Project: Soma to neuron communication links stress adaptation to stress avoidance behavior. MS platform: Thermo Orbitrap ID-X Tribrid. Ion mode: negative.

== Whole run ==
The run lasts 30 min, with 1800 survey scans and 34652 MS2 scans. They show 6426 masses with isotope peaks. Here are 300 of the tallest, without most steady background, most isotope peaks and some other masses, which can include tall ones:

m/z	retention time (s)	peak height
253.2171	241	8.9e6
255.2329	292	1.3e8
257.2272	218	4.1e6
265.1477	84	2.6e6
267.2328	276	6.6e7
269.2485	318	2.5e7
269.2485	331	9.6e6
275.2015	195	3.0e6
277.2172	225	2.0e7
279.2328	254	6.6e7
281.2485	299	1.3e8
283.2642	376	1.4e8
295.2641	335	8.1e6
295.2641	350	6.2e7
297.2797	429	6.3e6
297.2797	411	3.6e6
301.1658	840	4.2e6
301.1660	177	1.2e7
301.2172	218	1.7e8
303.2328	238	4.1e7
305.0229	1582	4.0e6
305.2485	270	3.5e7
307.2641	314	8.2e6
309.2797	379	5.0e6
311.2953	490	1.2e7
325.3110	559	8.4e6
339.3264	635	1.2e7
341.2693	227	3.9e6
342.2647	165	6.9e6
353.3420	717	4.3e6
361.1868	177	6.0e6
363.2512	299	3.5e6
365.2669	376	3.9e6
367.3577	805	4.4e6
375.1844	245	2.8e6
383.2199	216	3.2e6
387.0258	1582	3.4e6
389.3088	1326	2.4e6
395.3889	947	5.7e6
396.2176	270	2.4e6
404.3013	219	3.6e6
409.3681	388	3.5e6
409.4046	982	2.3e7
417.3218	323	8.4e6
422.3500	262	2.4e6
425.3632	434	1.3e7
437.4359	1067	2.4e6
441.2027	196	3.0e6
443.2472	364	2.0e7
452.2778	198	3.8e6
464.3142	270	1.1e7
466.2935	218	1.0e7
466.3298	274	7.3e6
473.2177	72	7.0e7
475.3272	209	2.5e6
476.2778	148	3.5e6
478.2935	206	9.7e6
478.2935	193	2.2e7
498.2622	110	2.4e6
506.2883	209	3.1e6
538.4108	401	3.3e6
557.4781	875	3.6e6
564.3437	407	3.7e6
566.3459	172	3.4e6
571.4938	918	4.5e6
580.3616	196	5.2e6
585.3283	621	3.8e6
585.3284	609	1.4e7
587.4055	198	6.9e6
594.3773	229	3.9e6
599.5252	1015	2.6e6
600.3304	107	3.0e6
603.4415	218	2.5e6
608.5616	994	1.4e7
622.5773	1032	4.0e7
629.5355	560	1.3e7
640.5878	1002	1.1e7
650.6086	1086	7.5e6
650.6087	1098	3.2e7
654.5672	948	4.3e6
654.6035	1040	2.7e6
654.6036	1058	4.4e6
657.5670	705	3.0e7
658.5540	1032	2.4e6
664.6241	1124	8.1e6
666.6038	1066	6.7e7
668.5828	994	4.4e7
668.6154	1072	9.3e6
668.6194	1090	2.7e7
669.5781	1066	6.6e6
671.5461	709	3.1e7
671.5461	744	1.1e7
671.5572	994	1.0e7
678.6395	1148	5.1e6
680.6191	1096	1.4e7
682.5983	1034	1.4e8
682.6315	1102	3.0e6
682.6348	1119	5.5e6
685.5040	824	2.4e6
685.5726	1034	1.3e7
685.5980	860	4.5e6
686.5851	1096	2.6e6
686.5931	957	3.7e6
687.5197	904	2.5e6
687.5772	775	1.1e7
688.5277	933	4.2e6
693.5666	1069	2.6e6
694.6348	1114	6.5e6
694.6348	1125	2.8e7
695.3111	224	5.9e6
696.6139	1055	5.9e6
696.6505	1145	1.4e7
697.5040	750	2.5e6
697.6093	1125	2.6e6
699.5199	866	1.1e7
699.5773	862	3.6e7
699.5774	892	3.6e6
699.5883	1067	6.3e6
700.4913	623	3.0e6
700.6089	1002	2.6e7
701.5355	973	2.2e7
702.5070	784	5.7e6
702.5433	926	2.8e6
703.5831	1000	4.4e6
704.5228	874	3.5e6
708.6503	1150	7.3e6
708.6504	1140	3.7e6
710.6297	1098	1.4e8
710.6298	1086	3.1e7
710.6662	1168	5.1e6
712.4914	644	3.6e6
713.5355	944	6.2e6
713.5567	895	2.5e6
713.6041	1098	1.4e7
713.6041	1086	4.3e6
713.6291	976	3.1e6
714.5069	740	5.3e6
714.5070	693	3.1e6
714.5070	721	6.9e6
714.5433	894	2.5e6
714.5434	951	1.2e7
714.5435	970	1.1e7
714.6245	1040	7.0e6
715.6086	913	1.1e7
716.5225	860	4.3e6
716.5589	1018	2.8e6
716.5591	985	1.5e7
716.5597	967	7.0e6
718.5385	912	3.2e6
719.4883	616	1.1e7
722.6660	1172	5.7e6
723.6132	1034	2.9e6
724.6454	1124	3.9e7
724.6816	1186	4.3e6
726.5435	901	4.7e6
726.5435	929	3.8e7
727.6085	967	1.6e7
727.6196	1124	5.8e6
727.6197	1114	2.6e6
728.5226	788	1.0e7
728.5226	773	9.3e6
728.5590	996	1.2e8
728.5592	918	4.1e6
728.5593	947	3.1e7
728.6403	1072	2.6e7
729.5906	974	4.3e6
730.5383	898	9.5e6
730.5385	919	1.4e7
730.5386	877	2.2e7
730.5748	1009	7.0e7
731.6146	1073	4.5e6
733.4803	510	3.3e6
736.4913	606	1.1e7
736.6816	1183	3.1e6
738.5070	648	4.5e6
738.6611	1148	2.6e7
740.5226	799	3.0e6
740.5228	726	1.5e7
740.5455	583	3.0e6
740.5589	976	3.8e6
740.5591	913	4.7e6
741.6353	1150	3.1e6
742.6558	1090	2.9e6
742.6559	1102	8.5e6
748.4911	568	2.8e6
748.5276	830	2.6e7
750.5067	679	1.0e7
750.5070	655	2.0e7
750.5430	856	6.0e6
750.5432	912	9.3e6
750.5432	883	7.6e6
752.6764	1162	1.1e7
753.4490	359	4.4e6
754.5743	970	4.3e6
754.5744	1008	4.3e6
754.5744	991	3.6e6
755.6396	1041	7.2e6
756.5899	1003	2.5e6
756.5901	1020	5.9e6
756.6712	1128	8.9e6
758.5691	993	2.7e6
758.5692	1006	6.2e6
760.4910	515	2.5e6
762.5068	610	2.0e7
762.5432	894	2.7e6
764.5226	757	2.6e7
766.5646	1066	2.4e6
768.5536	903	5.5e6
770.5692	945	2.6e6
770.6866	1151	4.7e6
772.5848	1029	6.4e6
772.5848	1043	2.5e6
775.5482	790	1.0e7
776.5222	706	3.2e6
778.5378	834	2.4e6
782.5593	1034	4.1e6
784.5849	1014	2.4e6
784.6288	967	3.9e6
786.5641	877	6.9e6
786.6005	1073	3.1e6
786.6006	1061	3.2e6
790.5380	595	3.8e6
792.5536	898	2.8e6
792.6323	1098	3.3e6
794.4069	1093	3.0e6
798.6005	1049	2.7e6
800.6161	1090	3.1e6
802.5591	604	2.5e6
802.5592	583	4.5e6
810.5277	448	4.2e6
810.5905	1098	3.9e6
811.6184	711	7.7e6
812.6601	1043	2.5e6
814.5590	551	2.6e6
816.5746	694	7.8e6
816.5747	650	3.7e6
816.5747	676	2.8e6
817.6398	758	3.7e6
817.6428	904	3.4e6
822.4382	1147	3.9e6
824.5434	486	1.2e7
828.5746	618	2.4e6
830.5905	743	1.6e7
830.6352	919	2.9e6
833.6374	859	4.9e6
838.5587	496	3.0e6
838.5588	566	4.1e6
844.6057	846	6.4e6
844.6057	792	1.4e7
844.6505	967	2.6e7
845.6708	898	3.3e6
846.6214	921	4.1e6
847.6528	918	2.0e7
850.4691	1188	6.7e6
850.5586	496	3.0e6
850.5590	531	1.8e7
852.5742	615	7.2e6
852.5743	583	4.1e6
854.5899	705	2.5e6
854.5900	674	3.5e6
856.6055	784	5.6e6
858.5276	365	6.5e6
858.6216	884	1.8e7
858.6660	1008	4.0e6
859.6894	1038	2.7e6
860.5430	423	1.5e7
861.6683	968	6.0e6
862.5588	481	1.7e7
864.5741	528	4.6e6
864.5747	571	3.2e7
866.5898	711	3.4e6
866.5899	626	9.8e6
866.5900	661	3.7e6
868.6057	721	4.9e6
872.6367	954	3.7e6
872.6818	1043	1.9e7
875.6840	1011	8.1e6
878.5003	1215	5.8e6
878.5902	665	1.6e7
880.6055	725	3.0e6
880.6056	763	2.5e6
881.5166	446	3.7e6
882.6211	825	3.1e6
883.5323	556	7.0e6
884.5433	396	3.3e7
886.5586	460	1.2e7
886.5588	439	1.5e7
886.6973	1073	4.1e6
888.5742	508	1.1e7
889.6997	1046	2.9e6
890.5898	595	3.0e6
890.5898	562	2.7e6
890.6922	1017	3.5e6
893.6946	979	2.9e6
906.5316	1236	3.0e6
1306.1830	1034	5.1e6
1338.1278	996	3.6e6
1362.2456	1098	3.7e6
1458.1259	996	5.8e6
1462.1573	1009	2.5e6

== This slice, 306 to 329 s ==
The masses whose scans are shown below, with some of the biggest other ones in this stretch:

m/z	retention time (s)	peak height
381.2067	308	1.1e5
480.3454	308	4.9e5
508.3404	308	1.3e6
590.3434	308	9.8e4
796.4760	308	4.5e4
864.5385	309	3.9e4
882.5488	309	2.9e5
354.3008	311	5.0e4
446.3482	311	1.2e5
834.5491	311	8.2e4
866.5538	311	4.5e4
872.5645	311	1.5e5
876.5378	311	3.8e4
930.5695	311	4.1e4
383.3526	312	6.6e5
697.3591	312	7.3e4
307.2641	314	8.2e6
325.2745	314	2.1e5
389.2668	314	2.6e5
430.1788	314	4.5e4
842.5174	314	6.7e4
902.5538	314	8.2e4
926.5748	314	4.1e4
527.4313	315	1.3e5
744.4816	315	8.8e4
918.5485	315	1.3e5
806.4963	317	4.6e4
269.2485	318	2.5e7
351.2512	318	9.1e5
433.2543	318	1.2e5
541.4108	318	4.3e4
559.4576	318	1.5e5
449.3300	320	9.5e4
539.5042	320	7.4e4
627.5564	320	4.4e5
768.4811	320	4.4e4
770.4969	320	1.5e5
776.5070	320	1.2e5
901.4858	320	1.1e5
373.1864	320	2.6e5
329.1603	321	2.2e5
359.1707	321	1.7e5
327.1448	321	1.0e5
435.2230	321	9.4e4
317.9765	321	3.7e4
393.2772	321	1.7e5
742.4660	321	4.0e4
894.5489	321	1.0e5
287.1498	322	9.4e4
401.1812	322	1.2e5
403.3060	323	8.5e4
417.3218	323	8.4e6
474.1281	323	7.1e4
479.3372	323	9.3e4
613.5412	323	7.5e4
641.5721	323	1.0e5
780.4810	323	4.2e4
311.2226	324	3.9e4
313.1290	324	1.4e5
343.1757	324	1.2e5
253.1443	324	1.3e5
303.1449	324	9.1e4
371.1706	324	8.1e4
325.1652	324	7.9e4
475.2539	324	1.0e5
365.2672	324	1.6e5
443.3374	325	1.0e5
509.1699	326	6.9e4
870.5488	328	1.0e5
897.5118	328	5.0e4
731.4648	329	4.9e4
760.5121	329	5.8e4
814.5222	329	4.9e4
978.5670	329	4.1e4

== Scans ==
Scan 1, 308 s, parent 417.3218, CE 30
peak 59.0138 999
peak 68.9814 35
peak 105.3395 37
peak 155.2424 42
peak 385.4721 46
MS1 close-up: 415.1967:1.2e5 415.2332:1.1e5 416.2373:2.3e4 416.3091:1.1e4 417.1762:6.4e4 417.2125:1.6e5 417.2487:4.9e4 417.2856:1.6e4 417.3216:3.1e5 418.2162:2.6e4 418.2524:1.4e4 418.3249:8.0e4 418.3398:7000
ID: Composition C23H45O6-; not identified further. (p = 0.90).
Assigned peaks:
- 59.0138 C2H3O2-

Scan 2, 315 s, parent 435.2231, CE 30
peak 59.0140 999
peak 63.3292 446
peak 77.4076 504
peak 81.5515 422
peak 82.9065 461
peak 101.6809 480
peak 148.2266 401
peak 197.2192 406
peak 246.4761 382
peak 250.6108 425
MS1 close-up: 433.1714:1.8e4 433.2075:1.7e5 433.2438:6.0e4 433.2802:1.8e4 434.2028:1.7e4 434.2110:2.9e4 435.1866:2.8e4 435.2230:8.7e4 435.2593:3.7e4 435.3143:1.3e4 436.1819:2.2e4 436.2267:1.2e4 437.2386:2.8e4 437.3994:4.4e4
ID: Best ion formula, uncertain: C20H35O10-. This scan alone may not settle the call. Some main peaks are unassigned, so the spectrum may be mixed.

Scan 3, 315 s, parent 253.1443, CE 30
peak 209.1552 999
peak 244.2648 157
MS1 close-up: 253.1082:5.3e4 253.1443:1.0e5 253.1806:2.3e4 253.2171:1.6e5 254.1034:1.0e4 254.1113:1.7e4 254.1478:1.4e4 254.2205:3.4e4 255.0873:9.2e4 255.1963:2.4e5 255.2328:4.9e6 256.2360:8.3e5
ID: Composition C14H21O4-; not identified further. This scan alone may not settle the call. (p = 0.97) The spectrum may be mixed.
Assigned peaks:
- 209.1552 C13H21O2- loss of CO2

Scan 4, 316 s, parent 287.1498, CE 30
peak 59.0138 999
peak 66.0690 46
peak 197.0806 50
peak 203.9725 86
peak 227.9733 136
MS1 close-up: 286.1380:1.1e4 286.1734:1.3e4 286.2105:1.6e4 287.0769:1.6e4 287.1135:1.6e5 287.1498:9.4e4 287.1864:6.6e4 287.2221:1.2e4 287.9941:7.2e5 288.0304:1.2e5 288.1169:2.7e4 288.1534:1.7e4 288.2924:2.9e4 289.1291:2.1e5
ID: Best ion formula, uncertain: C14H23O6-. (p = 0.57) The spectrum may be mixed.
Assigned peaks:
- 59.0138 C2H3O2-

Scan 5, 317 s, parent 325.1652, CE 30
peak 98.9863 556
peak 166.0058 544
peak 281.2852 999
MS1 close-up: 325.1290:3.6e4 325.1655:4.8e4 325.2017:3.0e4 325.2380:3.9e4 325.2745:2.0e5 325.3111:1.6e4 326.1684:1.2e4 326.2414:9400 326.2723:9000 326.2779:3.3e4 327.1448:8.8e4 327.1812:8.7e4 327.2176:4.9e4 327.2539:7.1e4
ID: Composition C17H25O6-; not identified further. Another ion of the same compound would help confirm this. The spectrum may be mixed.

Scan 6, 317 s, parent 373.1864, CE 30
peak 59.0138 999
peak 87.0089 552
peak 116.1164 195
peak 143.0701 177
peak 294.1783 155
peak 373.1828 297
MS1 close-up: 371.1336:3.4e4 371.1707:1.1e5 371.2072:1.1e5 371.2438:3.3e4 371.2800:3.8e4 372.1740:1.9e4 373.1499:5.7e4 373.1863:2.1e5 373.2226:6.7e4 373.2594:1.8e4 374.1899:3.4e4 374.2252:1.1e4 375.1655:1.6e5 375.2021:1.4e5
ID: Best ion formula, uncertain: C18H29O8-. (p = 0.85).
Assigned peaks:
- 59.0138 C2H3O2-
- 87.0089 C3H3O3-
- 373.1828 C18H29O8- precursor

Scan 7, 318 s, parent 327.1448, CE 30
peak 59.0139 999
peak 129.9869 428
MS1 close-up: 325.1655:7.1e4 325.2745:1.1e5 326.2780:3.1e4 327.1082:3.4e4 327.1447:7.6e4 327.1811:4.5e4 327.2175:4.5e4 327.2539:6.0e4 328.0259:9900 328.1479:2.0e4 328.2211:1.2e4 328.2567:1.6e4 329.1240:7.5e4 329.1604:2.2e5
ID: Best ion formula, uncertain: C16H23O7-. This scan alone may not settle the call. (p = 0.88) The spectrum may be mixed.
Assigned peaks:
- 59.0139 C2H3O2-

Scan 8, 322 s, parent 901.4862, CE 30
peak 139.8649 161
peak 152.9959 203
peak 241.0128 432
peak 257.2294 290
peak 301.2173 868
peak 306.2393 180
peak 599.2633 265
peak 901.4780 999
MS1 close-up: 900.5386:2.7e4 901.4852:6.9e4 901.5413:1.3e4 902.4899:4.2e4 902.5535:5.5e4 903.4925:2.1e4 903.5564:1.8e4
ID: PI 20:5_20:5, C49H75O13P, [M-H]-; phosphatidylinositol by its class-specific fragments.
Assigned peaks:
- 152.9959 C3H6O5P-
- 301.2173 C20H29O2-
- 599.2633 C29H44O11P-
- 901.4780 C49H74O13P- precursor

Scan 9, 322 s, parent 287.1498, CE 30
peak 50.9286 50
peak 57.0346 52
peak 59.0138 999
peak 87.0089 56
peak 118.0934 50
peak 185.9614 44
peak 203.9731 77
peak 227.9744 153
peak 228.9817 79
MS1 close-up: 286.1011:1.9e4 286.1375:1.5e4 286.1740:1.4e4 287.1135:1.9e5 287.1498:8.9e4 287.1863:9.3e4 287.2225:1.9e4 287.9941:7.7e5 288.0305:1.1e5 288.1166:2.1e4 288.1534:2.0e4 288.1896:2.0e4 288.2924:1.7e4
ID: Best ion formula, uncertain: C14H23O6-. (p = 0.57) The spectrum may be mixed.
Assigned peaks:
- 57.0346 C3H5O-
- 59.0138 C2H3O2-
- 87.0089 C3H3O3-

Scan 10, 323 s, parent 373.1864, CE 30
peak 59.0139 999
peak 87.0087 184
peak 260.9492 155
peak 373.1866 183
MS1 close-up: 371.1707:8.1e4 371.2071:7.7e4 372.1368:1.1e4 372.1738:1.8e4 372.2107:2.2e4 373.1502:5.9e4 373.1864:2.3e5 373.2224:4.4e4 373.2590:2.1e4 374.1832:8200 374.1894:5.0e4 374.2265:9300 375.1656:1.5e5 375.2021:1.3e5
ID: Best ion formula, uncertain: C18H29O8-. (p = 0.70).
Assigned peaks:
- 59.0139 C2H3O2-
- 87.0087 C3H3O3-
- 373.1866 C18H29O8- precursor

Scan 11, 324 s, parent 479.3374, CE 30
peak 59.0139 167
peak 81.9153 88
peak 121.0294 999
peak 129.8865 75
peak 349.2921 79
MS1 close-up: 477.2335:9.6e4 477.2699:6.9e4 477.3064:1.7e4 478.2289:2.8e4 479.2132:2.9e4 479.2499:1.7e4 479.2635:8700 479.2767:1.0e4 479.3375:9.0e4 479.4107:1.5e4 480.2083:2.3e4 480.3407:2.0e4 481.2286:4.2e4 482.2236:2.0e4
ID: Best ion formula, uncertain: C28H47O6-. (p = 0.72).
Assigned peaks:
- 59.0139 C2H3O2-
- 121.0294 C7H5O2-

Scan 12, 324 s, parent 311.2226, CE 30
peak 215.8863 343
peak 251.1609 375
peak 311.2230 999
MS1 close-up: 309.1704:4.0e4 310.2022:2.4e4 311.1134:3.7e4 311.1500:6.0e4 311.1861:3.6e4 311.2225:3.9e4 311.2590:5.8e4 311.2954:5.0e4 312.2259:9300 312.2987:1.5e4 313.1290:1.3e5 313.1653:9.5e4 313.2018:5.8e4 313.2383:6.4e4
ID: Best ion formula, uncertain: C18H31O4-. This scan alone may not settle the call. The spectrum may be mixed.

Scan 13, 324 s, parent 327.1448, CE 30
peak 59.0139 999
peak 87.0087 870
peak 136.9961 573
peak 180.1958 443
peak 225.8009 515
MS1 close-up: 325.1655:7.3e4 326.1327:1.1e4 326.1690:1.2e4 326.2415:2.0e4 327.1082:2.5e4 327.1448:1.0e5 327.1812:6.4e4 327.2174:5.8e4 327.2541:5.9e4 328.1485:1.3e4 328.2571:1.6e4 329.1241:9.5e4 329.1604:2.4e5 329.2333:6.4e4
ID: Best ion formula, uncertain: C16H23O7-. This scan alone may not settle the call. (p = 0.88) The spectrum may be mixed.
Assigned peaks:
- 59.0139 C2H3O2-
- 87.0087 C3H3O3-

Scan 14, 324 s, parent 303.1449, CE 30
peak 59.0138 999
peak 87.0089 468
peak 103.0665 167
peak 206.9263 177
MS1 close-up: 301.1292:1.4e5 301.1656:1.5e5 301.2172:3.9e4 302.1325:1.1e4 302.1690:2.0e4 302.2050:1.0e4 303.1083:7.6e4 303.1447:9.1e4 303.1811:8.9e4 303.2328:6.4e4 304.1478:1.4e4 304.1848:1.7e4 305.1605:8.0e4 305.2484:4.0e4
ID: Composition C14H23O7-; not identified further. This scan alone may not settle the call. (p = 0.90) The spectrum may be mixed.
Assigned peaks:
- 59.0138 C2H3O2-
- 87.0089 C3H3O3-

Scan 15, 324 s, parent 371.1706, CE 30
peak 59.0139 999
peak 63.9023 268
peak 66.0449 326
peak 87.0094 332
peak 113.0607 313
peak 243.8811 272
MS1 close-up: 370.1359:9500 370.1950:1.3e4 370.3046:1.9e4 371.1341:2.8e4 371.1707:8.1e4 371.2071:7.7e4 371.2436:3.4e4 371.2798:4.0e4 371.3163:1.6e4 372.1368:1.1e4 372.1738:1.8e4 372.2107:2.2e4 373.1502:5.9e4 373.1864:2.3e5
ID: Best ion formula, uncertain: C18H27O8-. (p = 0.65) The spectrum may be mixed.
Assigned peaks:
- 59.0139 C2H3O2-
- 87.0094 C3H3O3-
- 113.0607 C6H9O2-

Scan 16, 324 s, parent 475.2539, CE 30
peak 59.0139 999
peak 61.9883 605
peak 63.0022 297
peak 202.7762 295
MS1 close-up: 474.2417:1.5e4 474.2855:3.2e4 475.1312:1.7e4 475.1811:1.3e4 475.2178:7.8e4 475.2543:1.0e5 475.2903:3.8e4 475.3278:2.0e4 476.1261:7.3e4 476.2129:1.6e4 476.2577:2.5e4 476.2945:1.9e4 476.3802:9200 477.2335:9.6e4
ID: Best ion formula, uncertain: C23H39O10-. The spectrum may be mixed.

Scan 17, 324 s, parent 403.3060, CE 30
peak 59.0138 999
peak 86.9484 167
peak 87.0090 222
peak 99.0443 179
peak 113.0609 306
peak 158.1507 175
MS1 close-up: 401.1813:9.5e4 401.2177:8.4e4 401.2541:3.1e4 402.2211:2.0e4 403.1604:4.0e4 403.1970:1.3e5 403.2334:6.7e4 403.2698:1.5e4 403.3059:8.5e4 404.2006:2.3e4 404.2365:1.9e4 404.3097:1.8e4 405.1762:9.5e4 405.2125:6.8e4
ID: Best ion formula, uncertain: C22H43O6-. This scan alone may not settle the call. (p = 0.89) The spectrum may be mixed.
Assigned peaks:
- 59.0138 C2H3O2-
- 87.0090 C3H3O3-
- 99.0443 C5H7O2-
- 113.0609 C6H9O2-

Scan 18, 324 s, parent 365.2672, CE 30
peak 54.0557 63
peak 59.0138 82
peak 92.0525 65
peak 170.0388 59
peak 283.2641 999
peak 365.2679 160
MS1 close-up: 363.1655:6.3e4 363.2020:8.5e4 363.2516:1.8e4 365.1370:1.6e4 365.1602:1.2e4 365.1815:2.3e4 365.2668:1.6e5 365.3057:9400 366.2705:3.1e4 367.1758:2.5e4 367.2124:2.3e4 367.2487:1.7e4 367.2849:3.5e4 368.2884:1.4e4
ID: Best ion formula, uncertain: C20H38NaO4-. Another ion of the same compound would help confirm this. (p = 0.61).
Assigned peaks:
- 59.0138 C2H3O2-
- 283.2641 C18H35O2- loss of C2H3NaO2
- 365.2679 C20H38NaO4- precursor

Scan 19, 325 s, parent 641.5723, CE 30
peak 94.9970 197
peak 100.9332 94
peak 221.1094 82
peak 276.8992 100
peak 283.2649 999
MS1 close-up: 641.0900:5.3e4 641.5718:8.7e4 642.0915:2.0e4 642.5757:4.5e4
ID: Best ion formula, uncertain: C39H77O6-. (p = 0.54).
Assigned peaks:
- 283.2649 C18H35O2-

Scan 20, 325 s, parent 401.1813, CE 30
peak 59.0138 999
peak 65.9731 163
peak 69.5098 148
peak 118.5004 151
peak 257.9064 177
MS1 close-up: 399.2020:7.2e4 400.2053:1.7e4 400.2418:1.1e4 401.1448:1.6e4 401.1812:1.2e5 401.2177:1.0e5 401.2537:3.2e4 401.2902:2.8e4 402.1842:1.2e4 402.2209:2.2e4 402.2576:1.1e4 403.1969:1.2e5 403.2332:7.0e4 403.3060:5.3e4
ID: Best ion formula, uncertain: C19H29O9-. This scan alone may not settle the call. (p = 0.85) The spectrum may be mixed.
Assigned peaks:
- 59.0138 C2H3O2-

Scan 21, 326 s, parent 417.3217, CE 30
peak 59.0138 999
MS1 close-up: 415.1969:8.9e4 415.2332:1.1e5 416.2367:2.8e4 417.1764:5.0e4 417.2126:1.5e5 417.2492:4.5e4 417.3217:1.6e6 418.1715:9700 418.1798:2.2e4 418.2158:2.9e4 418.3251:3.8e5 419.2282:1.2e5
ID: Composition C23H45O6-; not identified further. (p = 0.93).
Assigned peaks:
- 59.0138 C2H3O2-

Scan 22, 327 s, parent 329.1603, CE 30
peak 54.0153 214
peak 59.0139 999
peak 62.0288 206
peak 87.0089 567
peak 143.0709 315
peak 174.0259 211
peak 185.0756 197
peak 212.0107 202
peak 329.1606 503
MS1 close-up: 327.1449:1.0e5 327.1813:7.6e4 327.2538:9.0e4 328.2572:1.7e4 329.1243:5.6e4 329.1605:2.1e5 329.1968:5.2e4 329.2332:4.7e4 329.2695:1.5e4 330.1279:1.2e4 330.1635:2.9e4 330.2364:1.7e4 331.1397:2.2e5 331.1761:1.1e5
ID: Best ion formula, uncertain: C16H25O7-. This scan alone may not settle the call. (p = 0.86).
Assigned peaks:
- 59.0139 C2H3O2-
- 87.0089 C3H3O3-
- 143.0709 C7H11O3- loss of C9H14O4
- 329.1606 C16H25O7- precursor

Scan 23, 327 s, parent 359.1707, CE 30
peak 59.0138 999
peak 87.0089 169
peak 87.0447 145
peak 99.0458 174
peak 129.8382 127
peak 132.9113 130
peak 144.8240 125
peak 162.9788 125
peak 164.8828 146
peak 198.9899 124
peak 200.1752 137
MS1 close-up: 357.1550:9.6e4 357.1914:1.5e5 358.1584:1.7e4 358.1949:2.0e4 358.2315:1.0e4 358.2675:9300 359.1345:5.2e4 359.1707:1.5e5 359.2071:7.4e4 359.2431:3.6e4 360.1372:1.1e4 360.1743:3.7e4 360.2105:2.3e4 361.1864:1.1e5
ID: Best ion formula, uncertain: C17H27O8-. (p = 0.65) The spectrum may be mixed.
Assigned peaks:
- 59.0138 C2H3O2-
- 87.0089 C3H3O3-
- 87.0447 C4H7O2-
- 99.0458 C5H7O2-

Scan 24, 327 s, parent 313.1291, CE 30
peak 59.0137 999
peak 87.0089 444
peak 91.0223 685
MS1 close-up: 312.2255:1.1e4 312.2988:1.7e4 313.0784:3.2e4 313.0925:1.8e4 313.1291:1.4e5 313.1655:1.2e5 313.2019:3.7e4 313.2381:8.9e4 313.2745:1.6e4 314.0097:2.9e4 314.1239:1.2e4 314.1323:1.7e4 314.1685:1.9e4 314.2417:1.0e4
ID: Best ion formula, uncertain: C15H21O7-. Another ion of the same compound would help confirm this. (p = 0.84) The spectrum may be mixed.
Assigned peaks:
- 59.0137 C2H3O2-
- 87.0089 C3H3O3-

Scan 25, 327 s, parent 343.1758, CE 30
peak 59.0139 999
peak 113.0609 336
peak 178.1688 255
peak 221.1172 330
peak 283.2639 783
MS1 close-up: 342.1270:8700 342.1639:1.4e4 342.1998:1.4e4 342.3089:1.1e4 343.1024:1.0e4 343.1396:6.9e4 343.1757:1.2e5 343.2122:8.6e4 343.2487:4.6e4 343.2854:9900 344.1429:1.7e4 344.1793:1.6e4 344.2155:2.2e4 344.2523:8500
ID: Best ion formula, uncertain: C17H27O7-. (p = 0.88) The spectrum may be mixed.
Assigned peaks:
- 59.0139 C2H3O2-
- 113.0609 C6H9O2-
- 221.1172 C13H17O3- loss of C4H10O4

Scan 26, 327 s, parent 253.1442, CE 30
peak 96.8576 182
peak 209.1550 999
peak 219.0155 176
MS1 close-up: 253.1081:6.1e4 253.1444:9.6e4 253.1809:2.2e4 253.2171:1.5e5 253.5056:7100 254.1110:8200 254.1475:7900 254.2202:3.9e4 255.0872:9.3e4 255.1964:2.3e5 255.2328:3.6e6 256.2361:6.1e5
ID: Best ion formula, uncertain: C14H21O4-. (p = 0.89) The spectrum may be mixed.
Assigned peaks:
- 209.1550 C13H21O2- loss of CO2

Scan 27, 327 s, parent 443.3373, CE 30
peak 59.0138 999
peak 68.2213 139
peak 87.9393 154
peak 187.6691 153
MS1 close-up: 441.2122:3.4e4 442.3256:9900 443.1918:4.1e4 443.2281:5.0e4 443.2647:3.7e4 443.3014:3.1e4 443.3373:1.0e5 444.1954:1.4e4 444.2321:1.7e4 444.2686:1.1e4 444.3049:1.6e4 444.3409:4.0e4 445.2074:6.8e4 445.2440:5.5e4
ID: Best ion formula, uncertain: C25H47O6-. This scan alone may not settle the call. (p = 0.87) The spectrum may be mixed.
Assigned peaks:
- 59.0138 C2H3O2-

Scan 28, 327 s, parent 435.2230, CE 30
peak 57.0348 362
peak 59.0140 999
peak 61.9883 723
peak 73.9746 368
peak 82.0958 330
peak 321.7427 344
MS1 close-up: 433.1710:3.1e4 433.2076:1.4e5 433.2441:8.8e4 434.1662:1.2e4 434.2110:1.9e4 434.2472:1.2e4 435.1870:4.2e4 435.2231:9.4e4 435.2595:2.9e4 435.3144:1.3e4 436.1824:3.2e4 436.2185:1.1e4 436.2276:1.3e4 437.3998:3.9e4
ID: Best ion formula, uncertain: C20H35O10-. This scan alone may not settle the call. Some main peaks are unassigned, so the spectrum may be mixed.

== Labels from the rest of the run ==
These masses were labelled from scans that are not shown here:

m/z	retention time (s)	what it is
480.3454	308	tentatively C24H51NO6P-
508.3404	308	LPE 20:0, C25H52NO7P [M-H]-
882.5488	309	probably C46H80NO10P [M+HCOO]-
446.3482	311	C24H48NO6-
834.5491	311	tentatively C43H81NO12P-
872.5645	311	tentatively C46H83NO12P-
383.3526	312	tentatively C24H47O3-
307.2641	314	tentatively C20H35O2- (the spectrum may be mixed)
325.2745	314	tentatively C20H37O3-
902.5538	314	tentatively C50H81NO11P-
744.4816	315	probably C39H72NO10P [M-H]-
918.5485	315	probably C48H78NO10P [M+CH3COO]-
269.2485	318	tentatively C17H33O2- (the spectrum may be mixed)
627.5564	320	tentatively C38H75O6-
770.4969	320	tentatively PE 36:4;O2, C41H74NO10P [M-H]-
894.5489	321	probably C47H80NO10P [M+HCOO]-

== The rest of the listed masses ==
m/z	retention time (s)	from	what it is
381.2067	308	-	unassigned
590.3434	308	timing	probably [M-H+CH3COONa]- of the molecule that gives 508.3404 (LPE 20:0)
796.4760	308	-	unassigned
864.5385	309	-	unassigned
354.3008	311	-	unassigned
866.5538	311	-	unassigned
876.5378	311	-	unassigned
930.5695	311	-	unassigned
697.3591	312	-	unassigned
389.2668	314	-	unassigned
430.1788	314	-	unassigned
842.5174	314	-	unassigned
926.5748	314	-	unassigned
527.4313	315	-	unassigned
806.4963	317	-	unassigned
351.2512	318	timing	probably [M-H+CH3COONa]- of the molecule that gives 269.2485 (tentatively C17H34O2)
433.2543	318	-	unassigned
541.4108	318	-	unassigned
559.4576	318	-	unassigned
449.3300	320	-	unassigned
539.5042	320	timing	probably [2M-H]- of the molecule that gives 269.2485 (tentatively C17H34O2)
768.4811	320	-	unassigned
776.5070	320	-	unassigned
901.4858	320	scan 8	PI 20:5_20:5, C49H75O13P [M-H]-
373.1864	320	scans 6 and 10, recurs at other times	tentatively C18H29O8- (perhaps background, or a peak's tail)
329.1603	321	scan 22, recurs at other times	tentatively C16H25O7- (perhaps background, or a peak's tail)
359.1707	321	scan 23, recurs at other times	tentatively C17H27O8- (the spectrum may be mixed) (perhaps background, or a peak's tail)
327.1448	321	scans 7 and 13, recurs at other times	tentatively C16H23O7- (the spectrum may be mixed) (perhaps background, or a peak's tail)
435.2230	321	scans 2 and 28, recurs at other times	tentatively C20H35O10- (the spectrum may be mixed) (perhaps background, or a peak's tail)
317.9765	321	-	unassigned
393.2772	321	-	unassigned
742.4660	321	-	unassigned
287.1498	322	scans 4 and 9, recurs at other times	tentatively C14H23O6- (the spectrum may be mixed) (perhaps background, or a peak's tail)
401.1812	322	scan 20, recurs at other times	tentatively C19H29O9- (the spectrum may be mixed) (perhaps background, or a peak's tail)
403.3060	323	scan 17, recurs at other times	tentatively C22H43O6- (the spectrum may be mixed) (perhaps background, or a peak's tail)
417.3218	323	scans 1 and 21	C23H45O6-
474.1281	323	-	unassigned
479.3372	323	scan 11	tentatively C28H47O6-
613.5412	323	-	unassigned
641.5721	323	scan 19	tentatively C39H77O6-
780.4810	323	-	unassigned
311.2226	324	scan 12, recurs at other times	tentatively C18H31O4- (the spectrum may be mixed) (perhaps background, or a peak's tail)
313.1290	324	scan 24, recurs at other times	tentatively C15H21O7- (the spectrum may be mixed) (perhaps background, or a peak's tail)
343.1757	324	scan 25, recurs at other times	tentatively C17H27O7- (the spectrum may be mixed) (perhaps background, or a peak's tail)
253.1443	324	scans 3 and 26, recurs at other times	probably C14H21O4- (the spectrum may be mixed) (perhaps background, or a peak's tail)
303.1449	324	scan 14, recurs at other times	probably C14H23O7- (the spectrum may be mixed) (perhaps background, or a peak's tail)
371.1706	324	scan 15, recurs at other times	tentatively C18H27O8- (the spectrum may be mixed) (perhaps background, or a peak's tail)
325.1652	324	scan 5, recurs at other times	probably C17H25O6- (the spectrum may be mixed) (perhaps background, or a peak's tail)
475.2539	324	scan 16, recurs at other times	tentatively C23H39O10- (the spectrum may be mixed) (perhaps background, or a peak's tail)
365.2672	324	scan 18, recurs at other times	tentatively C20H38NaO4- (perhaps background, or a peak's tail)
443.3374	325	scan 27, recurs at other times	tentatively C25H47O6- (the spectrum may be mixed) (perhaps background, or a peak's tail)
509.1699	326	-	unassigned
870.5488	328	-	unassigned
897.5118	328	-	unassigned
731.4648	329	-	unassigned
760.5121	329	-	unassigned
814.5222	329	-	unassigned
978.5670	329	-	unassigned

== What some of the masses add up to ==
- At 308 s, 2 masses probably come from one molecule, LPE 20:0 (C25H52NO7P): 508.3404 [M-H]- and 590.3434 [M-H+CH3COONa]-.
- At 318 s, 3 masses probably come from one molecule, C17H34O2: 269.2485 [M-H]-, 351.2512 [M-H+CH3COONa]- and 539.5042 [2M-H]-.